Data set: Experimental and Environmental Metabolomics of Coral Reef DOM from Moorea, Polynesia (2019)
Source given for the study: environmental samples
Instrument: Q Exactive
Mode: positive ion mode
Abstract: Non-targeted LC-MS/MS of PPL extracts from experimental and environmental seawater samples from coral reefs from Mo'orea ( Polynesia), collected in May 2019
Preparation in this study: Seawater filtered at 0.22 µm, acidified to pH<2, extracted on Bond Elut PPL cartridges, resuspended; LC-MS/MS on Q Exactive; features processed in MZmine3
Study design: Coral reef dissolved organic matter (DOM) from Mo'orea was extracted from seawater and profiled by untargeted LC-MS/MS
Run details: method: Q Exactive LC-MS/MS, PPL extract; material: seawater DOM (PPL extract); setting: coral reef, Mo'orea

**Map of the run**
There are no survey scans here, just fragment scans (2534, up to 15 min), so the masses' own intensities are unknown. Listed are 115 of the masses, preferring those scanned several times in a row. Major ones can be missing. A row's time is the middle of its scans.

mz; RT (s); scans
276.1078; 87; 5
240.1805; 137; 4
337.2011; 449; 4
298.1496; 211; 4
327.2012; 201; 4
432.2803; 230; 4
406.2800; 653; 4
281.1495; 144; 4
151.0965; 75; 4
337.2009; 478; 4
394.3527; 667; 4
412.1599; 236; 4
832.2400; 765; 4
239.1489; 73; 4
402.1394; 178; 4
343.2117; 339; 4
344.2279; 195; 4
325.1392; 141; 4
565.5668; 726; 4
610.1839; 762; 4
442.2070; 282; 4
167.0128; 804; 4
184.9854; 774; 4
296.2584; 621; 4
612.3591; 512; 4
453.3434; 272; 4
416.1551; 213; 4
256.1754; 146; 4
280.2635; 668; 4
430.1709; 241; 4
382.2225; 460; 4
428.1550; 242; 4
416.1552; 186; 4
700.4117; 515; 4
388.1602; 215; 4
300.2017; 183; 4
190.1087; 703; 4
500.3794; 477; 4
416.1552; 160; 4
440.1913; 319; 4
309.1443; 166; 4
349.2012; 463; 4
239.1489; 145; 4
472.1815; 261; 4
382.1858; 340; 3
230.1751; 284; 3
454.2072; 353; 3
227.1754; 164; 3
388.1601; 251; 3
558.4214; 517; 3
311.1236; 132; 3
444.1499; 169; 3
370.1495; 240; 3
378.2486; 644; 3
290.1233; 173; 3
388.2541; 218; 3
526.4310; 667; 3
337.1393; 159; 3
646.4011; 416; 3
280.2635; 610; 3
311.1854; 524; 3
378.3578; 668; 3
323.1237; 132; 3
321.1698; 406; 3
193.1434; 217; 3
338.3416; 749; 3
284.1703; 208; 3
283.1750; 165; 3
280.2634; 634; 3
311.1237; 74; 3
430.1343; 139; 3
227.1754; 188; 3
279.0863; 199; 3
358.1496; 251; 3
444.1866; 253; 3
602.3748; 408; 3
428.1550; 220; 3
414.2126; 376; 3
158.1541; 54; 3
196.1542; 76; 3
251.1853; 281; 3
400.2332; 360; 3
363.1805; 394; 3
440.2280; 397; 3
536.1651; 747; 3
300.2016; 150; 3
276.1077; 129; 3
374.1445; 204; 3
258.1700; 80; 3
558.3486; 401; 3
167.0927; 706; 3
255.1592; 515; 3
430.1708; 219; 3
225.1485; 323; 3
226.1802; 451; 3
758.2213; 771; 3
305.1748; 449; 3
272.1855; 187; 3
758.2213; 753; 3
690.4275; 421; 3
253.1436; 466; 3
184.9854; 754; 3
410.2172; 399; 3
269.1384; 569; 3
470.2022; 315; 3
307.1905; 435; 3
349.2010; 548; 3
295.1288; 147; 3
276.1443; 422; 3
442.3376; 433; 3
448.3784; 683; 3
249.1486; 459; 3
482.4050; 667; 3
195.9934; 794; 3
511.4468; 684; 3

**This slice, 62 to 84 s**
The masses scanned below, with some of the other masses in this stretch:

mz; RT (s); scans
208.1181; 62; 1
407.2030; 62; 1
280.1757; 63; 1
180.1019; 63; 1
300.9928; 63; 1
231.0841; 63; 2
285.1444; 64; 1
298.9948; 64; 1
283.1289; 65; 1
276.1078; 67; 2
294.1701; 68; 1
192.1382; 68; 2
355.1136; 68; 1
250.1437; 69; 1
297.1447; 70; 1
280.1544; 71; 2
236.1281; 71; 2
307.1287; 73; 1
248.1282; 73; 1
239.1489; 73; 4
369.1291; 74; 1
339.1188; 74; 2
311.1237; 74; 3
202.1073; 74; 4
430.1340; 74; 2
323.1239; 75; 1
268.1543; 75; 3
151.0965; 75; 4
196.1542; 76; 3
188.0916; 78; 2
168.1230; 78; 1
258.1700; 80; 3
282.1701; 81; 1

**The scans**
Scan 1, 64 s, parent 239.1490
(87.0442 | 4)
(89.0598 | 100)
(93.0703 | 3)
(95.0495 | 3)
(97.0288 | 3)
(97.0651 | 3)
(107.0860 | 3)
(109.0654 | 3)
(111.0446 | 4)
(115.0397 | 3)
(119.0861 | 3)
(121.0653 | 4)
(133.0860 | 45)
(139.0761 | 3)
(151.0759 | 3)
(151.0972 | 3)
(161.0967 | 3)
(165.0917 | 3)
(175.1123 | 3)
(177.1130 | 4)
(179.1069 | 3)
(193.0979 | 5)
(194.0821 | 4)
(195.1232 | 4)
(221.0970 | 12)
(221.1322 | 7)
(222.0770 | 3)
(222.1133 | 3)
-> Fragments with one fitting formula: 133.0860 C6H13O3+, 89.0598 C4H9O2+. Formula candidates: C10H23O6+, score 0.85. Top candidate: [M+H]+ of C10H22O6. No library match.

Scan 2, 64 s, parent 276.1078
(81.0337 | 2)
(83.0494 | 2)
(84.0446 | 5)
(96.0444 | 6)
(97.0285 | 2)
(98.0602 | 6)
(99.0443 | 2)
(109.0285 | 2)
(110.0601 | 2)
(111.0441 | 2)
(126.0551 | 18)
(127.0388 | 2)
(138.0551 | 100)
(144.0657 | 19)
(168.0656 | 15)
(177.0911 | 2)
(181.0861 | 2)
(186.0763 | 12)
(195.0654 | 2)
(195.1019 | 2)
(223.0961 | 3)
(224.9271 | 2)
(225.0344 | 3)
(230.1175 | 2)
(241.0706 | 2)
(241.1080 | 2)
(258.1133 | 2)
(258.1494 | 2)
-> The ion is C11H18NO7+. Class: Organooxygen compounds.

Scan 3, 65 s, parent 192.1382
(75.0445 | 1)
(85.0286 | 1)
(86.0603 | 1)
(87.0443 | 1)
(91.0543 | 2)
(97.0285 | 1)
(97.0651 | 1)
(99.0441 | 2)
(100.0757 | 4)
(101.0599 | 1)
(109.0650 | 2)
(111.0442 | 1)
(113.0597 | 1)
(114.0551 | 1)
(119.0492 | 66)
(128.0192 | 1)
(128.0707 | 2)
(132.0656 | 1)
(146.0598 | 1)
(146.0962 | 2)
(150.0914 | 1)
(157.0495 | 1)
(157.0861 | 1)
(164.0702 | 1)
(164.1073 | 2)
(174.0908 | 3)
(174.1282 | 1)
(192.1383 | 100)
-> The ion is C12H18NO+. Class: Benzene and substituted derivatives.

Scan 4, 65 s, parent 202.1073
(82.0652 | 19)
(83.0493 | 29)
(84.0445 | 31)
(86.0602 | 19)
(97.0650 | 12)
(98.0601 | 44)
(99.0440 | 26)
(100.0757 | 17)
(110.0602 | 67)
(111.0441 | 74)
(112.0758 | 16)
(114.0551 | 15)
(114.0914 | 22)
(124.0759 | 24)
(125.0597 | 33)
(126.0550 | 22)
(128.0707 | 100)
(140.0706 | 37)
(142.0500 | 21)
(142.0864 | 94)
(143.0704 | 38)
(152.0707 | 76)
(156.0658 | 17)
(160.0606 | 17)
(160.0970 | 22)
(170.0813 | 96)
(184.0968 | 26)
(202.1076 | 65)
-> The ion is C9H16NO4+.

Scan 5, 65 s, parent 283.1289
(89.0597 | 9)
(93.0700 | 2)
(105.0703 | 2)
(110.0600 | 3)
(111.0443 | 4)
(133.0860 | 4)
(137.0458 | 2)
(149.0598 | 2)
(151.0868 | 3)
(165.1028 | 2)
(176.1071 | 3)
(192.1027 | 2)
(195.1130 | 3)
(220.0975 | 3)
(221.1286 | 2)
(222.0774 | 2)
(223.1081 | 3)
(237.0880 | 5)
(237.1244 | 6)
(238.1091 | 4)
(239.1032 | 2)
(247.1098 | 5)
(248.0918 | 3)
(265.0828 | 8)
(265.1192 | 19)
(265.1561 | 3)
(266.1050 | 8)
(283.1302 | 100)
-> The ion is C13H19N2O5+.

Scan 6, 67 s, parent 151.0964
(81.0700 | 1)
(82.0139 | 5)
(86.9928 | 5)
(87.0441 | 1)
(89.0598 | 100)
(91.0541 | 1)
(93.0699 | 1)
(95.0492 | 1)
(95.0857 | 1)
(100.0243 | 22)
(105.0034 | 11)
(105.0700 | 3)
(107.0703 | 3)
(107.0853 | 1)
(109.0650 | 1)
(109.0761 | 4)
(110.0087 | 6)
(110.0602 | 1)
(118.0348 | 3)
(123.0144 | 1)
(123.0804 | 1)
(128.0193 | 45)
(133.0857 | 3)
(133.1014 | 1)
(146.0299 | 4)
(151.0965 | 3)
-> Likely Triethylene glycol, OCCOCCOCCO (C6H14O4, [M+H]+). Class: Organooxygen compounds.
Candidates for C6H14O4 [M+H]+, with the chance of each: Triethylene glycol, OCCOCCOCCO (80%); other (20%)

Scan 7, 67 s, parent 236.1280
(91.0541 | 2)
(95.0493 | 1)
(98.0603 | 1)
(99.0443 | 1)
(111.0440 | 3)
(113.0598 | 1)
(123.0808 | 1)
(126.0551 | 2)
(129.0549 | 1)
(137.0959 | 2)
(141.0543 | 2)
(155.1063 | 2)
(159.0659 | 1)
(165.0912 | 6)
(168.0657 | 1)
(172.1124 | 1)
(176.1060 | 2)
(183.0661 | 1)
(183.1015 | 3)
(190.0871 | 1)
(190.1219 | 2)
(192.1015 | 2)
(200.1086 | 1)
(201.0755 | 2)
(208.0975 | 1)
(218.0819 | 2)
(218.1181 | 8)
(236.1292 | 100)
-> The ion is C13H18NO3+.

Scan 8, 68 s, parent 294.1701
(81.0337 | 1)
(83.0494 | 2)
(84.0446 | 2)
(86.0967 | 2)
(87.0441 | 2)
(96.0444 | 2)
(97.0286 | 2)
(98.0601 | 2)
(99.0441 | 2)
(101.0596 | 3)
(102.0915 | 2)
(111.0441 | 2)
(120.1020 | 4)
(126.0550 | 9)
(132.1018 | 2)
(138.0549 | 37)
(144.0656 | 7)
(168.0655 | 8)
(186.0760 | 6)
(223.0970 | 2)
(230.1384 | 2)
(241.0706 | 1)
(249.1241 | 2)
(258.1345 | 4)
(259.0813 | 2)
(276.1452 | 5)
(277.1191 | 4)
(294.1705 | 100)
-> Tentative composition C16H24NO4+.

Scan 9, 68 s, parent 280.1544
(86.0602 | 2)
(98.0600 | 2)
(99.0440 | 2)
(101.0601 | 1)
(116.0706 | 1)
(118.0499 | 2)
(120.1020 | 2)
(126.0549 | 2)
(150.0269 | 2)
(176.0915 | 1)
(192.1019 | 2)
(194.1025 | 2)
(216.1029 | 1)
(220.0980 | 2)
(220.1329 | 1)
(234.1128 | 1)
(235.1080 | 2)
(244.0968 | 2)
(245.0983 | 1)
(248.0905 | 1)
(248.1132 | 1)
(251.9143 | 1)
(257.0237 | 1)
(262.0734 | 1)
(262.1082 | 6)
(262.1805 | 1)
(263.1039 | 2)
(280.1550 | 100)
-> Mass differences fit C2H6O to 234.1128, C2H4O2 to 220.1329. Tentative composition C15H22NO4+.

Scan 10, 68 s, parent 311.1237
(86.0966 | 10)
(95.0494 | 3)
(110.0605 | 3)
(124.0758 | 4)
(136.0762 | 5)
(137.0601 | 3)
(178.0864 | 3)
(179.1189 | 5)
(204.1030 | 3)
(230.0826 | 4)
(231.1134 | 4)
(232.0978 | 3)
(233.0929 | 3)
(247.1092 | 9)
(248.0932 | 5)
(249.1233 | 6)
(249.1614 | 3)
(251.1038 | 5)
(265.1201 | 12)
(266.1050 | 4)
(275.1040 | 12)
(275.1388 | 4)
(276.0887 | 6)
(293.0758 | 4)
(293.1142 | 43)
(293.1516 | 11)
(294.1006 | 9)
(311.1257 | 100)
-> Mass differences fit H2O to 293.1142, C2H4O2 to 251.1038. C14H19N2O6+; most likely C14H18N2O6 as [M+H]+. No structure assigned.

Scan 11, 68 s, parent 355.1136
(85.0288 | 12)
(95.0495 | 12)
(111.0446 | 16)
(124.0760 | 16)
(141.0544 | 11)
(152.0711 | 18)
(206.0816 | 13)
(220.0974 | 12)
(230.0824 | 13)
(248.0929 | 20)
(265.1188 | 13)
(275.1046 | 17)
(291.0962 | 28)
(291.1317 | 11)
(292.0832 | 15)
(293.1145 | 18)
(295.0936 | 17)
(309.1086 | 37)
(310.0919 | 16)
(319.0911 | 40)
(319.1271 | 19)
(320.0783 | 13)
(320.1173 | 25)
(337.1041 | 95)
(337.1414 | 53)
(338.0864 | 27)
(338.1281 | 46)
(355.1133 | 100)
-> Mass differences fit NH3 to 338.0864, H2O to 337.1041, CH2O2 to 309.1086, C2H4O2 to 295.0936. C15H19N2O8+; most likely C15H18N2O8 as [M+H]+. No structure assigned.

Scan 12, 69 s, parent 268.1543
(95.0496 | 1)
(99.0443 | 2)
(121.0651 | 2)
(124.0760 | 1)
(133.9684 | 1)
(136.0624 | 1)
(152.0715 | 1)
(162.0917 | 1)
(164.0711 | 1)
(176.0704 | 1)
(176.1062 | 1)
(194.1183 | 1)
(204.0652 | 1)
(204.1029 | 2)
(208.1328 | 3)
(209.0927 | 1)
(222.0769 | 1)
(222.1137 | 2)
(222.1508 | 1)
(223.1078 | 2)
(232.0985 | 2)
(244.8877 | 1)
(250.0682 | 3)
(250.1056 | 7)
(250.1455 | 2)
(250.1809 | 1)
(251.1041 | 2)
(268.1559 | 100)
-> Mass differences fit C2H6O to 222.1137, C2H4O2 to 208.1328. The ion is C14H22NO4+.

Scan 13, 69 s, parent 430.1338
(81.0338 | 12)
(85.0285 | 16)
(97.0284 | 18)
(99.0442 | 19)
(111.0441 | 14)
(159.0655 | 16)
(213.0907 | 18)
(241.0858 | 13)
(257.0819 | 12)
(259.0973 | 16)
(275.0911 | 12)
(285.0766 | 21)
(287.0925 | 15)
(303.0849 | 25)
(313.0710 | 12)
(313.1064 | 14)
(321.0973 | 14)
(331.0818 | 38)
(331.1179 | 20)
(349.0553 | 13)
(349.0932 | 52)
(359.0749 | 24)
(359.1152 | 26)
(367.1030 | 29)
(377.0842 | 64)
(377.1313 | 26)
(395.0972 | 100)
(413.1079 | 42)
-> The ion is C18H24NO11+.

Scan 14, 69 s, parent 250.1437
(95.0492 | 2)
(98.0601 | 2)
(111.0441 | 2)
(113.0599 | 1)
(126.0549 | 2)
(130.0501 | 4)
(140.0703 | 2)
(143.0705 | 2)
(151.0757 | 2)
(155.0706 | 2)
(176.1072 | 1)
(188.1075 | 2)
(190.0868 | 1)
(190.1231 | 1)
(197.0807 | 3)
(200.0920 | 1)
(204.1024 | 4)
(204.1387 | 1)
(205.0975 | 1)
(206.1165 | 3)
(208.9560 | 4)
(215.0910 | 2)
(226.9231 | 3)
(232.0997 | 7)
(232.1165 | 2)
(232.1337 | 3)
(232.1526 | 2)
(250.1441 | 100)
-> Mass differences fit H2O to 232.1337, CH2O2 to 204.1387, C2H6O to 204.1024, C2H4O2 to 190.1231. The ion is C14H20NO3+.

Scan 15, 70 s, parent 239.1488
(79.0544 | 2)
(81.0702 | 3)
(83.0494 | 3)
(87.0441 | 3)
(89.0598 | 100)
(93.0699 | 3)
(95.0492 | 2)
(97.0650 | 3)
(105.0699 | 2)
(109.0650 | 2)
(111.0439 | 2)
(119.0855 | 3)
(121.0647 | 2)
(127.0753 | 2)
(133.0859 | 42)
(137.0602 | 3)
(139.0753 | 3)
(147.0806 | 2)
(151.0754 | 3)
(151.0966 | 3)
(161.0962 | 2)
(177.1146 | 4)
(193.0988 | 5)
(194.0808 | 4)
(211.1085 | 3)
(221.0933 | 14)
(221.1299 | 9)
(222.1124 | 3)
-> Fragments with one fitting formula: 133.0859 C6H13O3+, 89.0598 C4H9O2+. Formula candidates: C10H23O6+, score 0.40. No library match.

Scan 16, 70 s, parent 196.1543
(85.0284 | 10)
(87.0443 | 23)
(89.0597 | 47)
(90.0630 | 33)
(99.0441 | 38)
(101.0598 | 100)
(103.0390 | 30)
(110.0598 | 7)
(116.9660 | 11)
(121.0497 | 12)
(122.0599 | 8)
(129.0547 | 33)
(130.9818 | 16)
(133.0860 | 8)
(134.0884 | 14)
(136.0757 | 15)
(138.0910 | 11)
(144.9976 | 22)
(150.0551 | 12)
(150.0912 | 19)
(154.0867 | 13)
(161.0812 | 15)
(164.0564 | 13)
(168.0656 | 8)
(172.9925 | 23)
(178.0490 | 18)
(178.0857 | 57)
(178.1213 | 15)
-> Tentative composition C8H22NO4+. A better scan would help confirm this.

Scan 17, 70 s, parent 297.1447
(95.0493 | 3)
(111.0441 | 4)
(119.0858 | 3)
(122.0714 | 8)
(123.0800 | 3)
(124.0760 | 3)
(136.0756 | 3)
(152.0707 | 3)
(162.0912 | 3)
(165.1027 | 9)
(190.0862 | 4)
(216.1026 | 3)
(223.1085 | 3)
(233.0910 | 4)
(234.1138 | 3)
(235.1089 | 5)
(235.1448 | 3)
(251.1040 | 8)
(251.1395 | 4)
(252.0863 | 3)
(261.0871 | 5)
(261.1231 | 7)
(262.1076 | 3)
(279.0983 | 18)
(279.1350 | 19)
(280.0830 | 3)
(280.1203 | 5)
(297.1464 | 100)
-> Mass differences fit H2O to 279.1350, 2 H2O to 261.1231, C2H6O to 251.1040, C5H8O4 to 165.1027. Tentative composition C14H21N2O5+. A better scan would help confirm this.

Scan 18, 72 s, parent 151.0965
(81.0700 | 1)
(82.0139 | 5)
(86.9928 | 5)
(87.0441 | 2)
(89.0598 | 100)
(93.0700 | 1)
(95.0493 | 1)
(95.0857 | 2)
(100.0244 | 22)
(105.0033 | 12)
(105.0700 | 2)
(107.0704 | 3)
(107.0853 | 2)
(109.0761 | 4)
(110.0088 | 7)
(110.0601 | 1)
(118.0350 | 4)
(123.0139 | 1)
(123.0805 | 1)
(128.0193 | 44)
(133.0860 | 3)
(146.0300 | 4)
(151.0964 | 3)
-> Likely Triethylene glycol, OCCOCCOCCO (C6H14O4, [M+H]+). Class: Organooxygen compounds.
Candidates for C6H14O4 [M+H]+, with the chance of each: Triethylene glycol, OCCOCCOCCO (80%); other (20%)

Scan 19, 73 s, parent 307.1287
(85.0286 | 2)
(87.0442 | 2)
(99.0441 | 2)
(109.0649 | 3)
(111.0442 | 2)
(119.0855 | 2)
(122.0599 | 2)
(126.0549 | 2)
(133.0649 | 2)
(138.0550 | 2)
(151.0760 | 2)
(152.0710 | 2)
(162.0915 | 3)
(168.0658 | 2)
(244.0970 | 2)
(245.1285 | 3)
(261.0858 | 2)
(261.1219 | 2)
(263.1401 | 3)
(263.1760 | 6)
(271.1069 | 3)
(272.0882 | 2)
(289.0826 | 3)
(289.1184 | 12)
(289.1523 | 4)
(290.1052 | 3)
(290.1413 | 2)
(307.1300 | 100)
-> Mass differences fit H2O to 289.1184, 2 H2O to 271.1069, CO2 to 263.1401. Tentative composition C15H19N2O5+.

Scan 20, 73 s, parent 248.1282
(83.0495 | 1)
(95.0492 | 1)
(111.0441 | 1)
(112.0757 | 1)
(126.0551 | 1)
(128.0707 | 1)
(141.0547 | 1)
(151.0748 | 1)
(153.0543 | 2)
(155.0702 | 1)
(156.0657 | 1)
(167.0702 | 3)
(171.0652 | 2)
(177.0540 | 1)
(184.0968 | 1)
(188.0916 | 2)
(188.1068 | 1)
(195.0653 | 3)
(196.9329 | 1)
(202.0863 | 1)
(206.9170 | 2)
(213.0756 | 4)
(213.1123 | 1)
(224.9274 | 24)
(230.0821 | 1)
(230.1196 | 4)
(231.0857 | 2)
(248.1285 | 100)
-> The ion is C14H18NO3+. A better scan would help confirm this.

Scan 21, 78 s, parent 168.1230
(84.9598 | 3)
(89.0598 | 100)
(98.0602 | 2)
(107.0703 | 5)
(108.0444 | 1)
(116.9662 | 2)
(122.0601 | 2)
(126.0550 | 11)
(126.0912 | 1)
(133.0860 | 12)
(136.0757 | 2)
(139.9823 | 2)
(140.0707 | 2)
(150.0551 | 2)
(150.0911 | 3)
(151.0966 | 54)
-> Appears at about the same time as scan 6, and the two masses fit one molecule, C6H14O4, as [M+H]+ there and [M+NH4]+ here. Mass differences fit NH3 to 151.0966, H2O + NH3 to 133.0860. Likely Triethylene glycol, OCCOCCOCCO (C6H14O4, [M+NH4]+). Class: Organooxygen compounds.
Candidates for C6H14O4 [M+NH4]+, with the chance of each: Triethylene glycol, OCCOCCOCCO (79%); other (21%)

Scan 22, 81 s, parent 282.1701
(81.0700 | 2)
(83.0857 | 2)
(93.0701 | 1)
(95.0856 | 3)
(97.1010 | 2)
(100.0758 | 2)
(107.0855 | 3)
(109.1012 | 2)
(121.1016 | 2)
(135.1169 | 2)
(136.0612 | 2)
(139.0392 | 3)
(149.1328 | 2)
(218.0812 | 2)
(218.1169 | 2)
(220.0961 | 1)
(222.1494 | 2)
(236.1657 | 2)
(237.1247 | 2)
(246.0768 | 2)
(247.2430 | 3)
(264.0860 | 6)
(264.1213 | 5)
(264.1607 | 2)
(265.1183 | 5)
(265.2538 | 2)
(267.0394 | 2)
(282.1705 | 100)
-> Mass differences fit H2O to 264.1607, CH2O2 to 236.1657, C2H4O2 to 222.1494. The ion is C15H24NO4+.

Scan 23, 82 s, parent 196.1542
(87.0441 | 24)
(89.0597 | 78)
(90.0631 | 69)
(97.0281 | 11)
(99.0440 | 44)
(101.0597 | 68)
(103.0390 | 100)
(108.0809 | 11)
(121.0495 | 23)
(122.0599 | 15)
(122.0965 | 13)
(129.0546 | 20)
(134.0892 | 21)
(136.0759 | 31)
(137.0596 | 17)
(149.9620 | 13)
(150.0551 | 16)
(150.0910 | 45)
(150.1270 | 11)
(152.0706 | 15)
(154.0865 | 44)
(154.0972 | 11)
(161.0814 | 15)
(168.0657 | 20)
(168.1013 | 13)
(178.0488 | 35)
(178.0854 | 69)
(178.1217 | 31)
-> Tentative composition C8H22NO4+.

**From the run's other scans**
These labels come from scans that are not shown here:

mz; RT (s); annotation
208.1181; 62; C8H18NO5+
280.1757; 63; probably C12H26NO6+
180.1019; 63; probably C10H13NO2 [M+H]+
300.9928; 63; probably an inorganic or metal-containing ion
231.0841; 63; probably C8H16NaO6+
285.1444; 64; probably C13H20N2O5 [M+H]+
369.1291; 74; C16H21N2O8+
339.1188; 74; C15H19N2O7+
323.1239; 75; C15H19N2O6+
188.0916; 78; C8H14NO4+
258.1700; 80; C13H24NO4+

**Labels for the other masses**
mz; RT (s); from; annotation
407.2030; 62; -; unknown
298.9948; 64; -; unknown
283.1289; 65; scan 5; C13H19N2O5+
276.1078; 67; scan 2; C11H18NO7+
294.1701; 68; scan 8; tentatively C16H24NO4+
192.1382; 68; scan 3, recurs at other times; C12H18NO+ (perhaps background, or a peak's tail)
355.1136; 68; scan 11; probably C15H18N2O8 [M+H]+
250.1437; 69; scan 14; C14H20NO3+
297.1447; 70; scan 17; tentatively C14H21N2O5+
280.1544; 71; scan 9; tentatively C15H22NO4+
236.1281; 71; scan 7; C13H18NO3+
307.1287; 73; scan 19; tentatively C15H19N2O5+
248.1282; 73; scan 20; probably C14H18NO3+
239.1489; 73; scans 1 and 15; unknown
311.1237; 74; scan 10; probably C14H18N2O6 [M+H]+
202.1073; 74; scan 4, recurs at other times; C9H16NO4+ (perhaps background, or a peak's tail)
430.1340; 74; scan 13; C18H24NO11+
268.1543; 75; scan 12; probably C14H22NO4+
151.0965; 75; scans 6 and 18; likely Triethylene glycol, C6H14O4 [M+H]+, usually a lab contaminant
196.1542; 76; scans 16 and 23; tentatively C8H22NO4+
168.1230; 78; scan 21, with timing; probably [M+NH4]+ of the molecule that gives 151.0965 (likely Triethylene glycol), usually a lab contaminant
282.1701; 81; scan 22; C15H24NO4+

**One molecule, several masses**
- At 75 s, 2 masses probably come from one molecule, likely Triethylene glycol (C6H14O4), usually a lab contaminant: 151.0965 [M+H]+ and 168.1230 [M+NH4]+.